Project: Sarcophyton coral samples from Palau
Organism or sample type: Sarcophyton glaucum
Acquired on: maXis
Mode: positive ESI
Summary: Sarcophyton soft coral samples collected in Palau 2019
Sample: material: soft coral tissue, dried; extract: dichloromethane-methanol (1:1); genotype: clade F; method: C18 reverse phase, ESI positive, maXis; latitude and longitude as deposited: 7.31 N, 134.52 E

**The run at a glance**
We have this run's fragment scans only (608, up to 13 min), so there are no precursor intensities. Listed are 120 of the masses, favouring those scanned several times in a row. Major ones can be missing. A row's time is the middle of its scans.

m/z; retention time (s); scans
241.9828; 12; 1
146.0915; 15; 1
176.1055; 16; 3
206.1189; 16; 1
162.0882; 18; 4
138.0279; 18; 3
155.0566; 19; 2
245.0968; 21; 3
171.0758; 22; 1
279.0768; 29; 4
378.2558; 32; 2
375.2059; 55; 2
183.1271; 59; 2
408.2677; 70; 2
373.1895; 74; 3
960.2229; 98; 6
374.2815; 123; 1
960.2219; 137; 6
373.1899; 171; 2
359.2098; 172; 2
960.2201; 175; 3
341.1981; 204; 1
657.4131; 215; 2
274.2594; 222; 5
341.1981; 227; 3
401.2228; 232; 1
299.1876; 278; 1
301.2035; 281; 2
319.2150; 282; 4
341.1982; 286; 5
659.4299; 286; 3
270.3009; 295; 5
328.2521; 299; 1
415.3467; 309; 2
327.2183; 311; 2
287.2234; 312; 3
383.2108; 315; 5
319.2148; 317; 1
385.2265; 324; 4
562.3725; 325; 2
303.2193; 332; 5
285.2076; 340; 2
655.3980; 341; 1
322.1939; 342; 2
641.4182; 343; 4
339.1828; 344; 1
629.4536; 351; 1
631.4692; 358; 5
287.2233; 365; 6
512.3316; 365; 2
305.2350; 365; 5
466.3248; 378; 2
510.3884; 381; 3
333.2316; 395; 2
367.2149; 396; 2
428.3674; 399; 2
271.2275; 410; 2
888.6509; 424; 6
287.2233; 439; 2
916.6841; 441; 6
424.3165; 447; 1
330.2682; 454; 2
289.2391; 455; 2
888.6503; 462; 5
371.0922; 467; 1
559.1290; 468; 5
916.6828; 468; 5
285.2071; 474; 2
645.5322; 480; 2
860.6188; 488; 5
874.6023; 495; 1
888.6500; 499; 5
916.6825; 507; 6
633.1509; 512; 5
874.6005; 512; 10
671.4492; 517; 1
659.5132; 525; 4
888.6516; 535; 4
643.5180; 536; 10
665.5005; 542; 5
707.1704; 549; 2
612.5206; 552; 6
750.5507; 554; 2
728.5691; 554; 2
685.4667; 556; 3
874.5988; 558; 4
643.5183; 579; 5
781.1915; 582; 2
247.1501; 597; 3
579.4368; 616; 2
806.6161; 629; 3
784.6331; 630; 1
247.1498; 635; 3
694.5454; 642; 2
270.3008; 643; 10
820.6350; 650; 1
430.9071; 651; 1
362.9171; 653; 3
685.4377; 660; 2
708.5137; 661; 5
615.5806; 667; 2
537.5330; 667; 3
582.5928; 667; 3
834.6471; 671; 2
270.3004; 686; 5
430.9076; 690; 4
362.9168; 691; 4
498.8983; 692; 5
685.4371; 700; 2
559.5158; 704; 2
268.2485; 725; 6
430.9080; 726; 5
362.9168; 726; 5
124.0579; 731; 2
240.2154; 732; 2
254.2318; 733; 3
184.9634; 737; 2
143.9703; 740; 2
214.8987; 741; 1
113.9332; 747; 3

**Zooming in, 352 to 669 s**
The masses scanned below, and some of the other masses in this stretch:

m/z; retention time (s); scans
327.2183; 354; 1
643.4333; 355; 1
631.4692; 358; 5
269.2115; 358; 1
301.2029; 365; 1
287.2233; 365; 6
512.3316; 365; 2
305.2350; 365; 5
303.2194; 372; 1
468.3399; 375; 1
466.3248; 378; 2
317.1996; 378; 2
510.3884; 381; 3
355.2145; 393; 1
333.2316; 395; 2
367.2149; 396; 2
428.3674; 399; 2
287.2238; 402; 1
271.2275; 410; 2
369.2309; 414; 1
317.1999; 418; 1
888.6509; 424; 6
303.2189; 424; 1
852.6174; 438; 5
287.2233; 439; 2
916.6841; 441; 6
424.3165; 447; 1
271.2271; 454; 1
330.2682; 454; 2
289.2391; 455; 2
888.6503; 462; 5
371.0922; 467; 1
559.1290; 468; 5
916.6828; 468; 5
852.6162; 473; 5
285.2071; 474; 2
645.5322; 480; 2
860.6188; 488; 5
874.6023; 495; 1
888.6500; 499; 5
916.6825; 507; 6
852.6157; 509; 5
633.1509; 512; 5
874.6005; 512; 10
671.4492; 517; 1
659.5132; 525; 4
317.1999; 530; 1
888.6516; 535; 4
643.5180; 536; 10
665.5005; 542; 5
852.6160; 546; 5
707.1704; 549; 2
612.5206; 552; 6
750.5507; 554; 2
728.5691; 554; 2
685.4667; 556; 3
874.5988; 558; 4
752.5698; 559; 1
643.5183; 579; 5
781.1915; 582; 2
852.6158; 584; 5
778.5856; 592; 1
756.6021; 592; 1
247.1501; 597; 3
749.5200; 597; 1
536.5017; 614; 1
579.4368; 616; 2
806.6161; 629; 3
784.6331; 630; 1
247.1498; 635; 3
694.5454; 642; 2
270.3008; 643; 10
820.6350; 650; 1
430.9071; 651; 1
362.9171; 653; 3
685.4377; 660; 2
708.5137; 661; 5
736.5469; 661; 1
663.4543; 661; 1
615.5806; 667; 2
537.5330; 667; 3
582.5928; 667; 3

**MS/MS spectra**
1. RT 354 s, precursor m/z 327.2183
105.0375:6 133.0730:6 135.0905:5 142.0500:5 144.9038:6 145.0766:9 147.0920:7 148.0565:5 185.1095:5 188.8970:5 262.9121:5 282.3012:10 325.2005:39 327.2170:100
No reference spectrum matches. No confident formula. Small ions: 147.0920 C9H11N2+, 145.0766 C9H9N2+.

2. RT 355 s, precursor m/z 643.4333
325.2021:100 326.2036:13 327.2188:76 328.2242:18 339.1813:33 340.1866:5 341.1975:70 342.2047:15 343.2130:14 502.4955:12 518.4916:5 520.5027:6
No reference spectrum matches. Ranked ion formulas (unconfirmed): C37H59N2O7+ 0.29.

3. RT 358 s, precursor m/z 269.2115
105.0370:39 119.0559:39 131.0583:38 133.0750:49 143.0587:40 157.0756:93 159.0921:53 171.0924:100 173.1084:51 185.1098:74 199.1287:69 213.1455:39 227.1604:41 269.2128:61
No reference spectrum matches. No confident formula.

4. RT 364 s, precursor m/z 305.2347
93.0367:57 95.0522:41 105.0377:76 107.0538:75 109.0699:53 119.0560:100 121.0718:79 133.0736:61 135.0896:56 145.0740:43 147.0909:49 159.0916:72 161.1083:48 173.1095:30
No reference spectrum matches. No confident formula. Small ions: 159.0916 C10H11N2+. Commonly read as 159.0916 (tryptophan immonium), though other structures fit.

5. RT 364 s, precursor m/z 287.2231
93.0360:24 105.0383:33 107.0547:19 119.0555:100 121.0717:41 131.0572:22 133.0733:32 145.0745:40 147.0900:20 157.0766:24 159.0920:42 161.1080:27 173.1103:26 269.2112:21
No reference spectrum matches. No confident formula. Neutral losses: H2O to 269.2112. Small ions: 159.0920 C10H11N2+, 157.0766 C10H9N2+. Commonly read as 159.0920 (tryptophan immonium), though other structures fit.

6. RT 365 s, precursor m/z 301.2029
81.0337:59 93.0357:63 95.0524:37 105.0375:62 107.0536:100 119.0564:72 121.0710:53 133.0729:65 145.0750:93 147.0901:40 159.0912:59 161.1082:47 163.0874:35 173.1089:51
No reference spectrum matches. No confident formula. Small ions: 159.0912 C10H11N2+, 81.0337 C5H5O+. Commonly read as 159.0912 (tryptophan immonium), though other structures fit.

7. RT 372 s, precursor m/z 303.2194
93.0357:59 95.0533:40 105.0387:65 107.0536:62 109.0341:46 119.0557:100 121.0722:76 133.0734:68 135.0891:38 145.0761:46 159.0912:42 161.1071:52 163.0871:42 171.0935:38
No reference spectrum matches. No confident formula. Small ions: 161.1071 C10H13N2+, 159.0912 C10H11N2+, 145.0761 C9H9N2+. Commonly read as 159.0912 (tryptophan immonium), though other structures fit.

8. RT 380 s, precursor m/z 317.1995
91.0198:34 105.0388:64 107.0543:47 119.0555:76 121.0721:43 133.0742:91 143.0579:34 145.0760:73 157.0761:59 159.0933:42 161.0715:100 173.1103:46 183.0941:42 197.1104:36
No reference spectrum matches. No confident formula. Small ions: 157.0761 C10H9N2+, 145.0760 C9H9N2+.

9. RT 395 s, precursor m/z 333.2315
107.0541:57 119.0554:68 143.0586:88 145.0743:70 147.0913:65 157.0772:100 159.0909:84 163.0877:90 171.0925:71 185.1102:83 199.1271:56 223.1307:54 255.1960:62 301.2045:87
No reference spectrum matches. No confident formula. Neutral losses: CH4O to 301.2045. Small ions: 147.0913 C9H11N2+.

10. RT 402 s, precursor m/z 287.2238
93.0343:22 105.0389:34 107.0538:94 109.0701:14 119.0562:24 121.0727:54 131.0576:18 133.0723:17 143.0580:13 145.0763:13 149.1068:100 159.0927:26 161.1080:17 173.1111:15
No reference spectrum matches. No confident formula. Small ions: 149.1068 C9H13N2+, 145.0763 C9H9N2+.

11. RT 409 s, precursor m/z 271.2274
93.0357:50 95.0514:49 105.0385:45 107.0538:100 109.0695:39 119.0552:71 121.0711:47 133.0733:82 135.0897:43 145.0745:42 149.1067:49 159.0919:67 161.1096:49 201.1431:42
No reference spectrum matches. No confident formula.

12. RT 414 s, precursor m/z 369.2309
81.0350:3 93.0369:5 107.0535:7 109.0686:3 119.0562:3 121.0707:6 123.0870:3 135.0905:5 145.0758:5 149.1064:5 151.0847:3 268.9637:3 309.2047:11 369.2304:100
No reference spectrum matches. No confident formula. Small ions: 145.0758 C9H9N2+.

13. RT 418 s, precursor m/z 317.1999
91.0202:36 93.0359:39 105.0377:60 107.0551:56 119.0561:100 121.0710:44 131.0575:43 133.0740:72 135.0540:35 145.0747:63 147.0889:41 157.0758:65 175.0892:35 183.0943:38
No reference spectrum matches. No confident formula. Small ions: 157.0758 C10H9N2+.

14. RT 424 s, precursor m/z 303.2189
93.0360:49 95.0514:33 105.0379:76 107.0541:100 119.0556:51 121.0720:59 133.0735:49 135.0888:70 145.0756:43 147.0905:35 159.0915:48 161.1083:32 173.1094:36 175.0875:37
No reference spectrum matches. No confident formula. Small ions: 159.0915 C10H11N2+, 145.0756 C9H9N2+. Commonly read as 159.0915 (tryptophan immonium), though other structures fit.

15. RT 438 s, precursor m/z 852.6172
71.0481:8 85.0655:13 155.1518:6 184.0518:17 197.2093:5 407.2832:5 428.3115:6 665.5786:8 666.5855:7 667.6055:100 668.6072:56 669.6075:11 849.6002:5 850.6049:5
Best ion formula, uncertain: C48H87NO9P+.

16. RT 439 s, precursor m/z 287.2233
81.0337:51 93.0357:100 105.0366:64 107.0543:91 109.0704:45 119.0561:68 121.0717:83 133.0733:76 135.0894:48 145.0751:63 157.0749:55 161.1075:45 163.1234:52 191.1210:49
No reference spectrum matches. No confident formula. Small ions: 163.1234 C10H15N2+, 161.1075 C10H13N2+, 81.0337 C5H5O+.

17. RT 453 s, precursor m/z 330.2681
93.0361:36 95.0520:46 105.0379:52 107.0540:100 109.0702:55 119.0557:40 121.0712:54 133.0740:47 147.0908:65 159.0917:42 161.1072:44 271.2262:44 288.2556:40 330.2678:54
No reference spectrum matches. No confident formula.

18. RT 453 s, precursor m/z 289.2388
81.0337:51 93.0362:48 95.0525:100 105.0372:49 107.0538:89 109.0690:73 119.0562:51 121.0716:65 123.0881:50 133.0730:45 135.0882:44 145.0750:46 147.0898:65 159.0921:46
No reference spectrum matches. No confident formula. Small ions: 159.0921 C10H11N2+, 81.0337 C5H5O+. Commonly read as 159.0921 (tryptophan immonium), though other structures fit.

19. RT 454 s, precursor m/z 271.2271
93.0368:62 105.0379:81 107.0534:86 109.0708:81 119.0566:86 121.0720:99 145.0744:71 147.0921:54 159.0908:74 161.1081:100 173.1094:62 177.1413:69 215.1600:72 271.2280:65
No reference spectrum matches. No confident formula.

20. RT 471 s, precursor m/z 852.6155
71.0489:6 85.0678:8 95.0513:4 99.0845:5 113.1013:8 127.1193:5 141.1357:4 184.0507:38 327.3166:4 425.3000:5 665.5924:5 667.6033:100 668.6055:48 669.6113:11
Best ion formula, uncertain: C48H87NO9P+. Estimated probability 0.52.
Peaks:
- 71.0489: C4H7O+
- 667.6033: C45H79O3+

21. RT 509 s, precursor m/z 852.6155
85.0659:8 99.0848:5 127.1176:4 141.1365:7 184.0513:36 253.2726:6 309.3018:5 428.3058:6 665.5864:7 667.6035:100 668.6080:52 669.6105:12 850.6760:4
Best ion formula, uncertain: C48H87NO9P+. Estimated probability 0.52.
Peaks:
- 667.6035: C45H79O3+
- 668.6080: C41H83NO3P+

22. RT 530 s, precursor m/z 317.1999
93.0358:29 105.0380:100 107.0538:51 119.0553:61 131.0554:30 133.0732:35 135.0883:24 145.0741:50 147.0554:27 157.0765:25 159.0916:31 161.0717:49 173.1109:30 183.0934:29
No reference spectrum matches. No confident formula. Small ions: 159.0916 C10H11N2+, 157.0765 C10H9N2+. Commonly read as 159.0916 (tryptophan immonium), though other structures fit.

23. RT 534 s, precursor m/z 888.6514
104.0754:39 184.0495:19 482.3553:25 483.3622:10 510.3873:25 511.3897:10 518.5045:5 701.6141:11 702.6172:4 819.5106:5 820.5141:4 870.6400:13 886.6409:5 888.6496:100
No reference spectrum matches. No confident formula. Neutral losses: H2O to 870.6400.

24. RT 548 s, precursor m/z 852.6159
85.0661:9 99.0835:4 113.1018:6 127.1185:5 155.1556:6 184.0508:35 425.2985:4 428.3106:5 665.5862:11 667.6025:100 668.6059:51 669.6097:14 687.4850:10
Best ion formula, uncertain: C48H87NO9P+. Estimated probability 0.52.
Peaks:
- 667.6025: C45H79O3+

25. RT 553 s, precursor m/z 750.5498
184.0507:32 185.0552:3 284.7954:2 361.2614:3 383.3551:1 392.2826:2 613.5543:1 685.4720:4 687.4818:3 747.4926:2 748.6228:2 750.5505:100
Best ion formula, uncertain: C41H77NNaO9+. This ion alone may not settle the call.

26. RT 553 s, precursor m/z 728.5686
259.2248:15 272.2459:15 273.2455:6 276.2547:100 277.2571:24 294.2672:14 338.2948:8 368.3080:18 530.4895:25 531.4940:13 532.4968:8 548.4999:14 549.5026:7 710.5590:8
Best ion formula, uncertain: C41H78NO9+. This scan alone may not settle the call.

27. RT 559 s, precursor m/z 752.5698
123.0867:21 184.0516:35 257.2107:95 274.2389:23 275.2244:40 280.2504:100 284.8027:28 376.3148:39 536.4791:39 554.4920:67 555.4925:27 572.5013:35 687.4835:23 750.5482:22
Best ion formula, uncertain: C43H78NO9+. Estimated probability 0.51.
Peaks:
- 184.0516: C12H8O2+•
- 257.2107: C15H29O3+
- 275.2244: C18H29NO+•
- 554.4920: C37H64NO2+

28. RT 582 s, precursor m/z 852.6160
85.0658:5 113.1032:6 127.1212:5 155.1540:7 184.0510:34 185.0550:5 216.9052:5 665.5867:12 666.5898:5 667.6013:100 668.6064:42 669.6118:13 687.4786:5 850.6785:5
Best ion formula, uncertain: C48H87NO9P+. Estimated probability 0.52.
Peaks:
- 184.0510: C12H8O2+•
- 667.6013: C45H79O3+

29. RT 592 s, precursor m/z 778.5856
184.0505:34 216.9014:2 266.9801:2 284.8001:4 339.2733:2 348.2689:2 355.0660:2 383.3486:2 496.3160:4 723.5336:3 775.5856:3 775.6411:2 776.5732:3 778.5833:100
Best ion formula, uncertain: C43H81NNaO9+. This ion alone may not settle the call.

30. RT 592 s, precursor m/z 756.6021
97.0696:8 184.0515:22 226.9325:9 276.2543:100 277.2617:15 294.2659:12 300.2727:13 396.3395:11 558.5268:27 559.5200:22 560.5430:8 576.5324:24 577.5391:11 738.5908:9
Best ion formula, uncertain: C43H82NO9+. This scan alone may not settle the call. Estimated probability 0.72.
Peaks:
- 184.0515: C12H8O2+•
- 276.2543: C15H34NO3+
- 396.3395: C28H44O+•

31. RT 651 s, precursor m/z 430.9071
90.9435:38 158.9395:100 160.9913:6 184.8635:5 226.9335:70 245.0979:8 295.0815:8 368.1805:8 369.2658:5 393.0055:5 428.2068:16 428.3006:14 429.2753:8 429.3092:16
Likely inorganic or metal-containing ion. Estimated probability 0.80.

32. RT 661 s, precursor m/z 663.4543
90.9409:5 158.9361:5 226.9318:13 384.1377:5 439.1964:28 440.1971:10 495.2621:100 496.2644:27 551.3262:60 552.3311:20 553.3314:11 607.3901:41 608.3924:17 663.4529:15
The ion is C42H64O4P+. This scan alone may not settle the call.

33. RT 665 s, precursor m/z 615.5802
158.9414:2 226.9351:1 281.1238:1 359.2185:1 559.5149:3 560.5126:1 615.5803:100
Likely inorganic or metal-containing ion. Estimated probability 0.80.

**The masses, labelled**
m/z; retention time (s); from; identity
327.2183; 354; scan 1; unlabelled
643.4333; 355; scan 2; unlabelled
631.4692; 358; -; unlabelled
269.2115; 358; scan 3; unlabelled
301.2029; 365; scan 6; unlabelled
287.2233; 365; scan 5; unlabelled
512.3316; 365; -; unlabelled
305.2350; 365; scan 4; unlabelled
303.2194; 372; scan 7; unlabelled
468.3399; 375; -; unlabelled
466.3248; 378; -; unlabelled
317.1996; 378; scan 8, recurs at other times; unlabelled (perhaps background, or a peak's tail)
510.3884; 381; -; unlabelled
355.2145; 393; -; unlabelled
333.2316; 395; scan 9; unlabelled
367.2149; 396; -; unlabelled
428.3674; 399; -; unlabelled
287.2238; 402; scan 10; unlabelled
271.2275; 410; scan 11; unlabelled
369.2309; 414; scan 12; unlabelled
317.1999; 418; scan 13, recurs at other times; unlabelled (perhaps background, or a peak's tail)
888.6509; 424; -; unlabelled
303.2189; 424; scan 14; unlabelled
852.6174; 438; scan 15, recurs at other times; tentatively C48H87NO9P+ (perhaps background, or a peak's tail)
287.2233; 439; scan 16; unlabelled
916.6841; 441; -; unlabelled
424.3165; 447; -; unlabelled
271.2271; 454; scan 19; unlabelled
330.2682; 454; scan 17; unlabelled
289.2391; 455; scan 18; unlabelled
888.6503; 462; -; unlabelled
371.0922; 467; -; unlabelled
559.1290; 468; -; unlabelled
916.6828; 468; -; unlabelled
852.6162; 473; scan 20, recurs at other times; tentatively C48H87NO9P+ (perhaps background, or a peak's tail)
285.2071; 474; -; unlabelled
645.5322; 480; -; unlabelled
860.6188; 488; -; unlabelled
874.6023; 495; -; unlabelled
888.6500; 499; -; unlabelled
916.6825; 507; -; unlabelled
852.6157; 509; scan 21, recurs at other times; tentatively C48H87NO9P+ (perhaps background, or a peak's tail)
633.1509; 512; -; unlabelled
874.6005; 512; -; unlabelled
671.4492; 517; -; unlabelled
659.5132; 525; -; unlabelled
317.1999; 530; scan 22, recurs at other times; unlabelled (perhaps background, or a peak's tail)
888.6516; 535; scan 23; unlabelled
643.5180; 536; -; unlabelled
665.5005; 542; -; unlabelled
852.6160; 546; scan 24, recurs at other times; tentatively C48H87NO9P+ (perhaps background, or a peak's tail)
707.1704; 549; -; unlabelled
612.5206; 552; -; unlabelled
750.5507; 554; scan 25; tentatively C41H77NNaO9+
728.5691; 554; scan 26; tentatively C41H78NO9+
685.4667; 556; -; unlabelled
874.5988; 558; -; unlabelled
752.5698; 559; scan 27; tentatively C43H78NO9+
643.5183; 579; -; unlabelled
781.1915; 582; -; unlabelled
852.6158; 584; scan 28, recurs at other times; tentatively C48H87NO9P+ (perhaps background, or a peak's tail)
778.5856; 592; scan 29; tentatively C43H81NNaO9+
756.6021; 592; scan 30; tentatively C43H82NO9+
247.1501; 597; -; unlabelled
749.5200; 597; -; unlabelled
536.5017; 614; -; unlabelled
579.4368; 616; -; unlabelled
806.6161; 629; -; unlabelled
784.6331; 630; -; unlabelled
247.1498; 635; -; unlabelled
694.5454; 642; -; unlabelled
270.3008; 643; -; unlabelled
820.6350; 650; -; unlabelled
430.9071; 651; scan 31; probably an inorganic or metal-containing ion
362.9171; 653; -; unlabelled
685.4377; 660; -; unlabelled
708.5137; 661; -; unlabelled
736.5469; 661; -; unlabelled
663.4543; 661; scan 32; probably C42H64O4P+
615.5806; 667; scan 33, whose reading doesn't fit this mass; unlabelled
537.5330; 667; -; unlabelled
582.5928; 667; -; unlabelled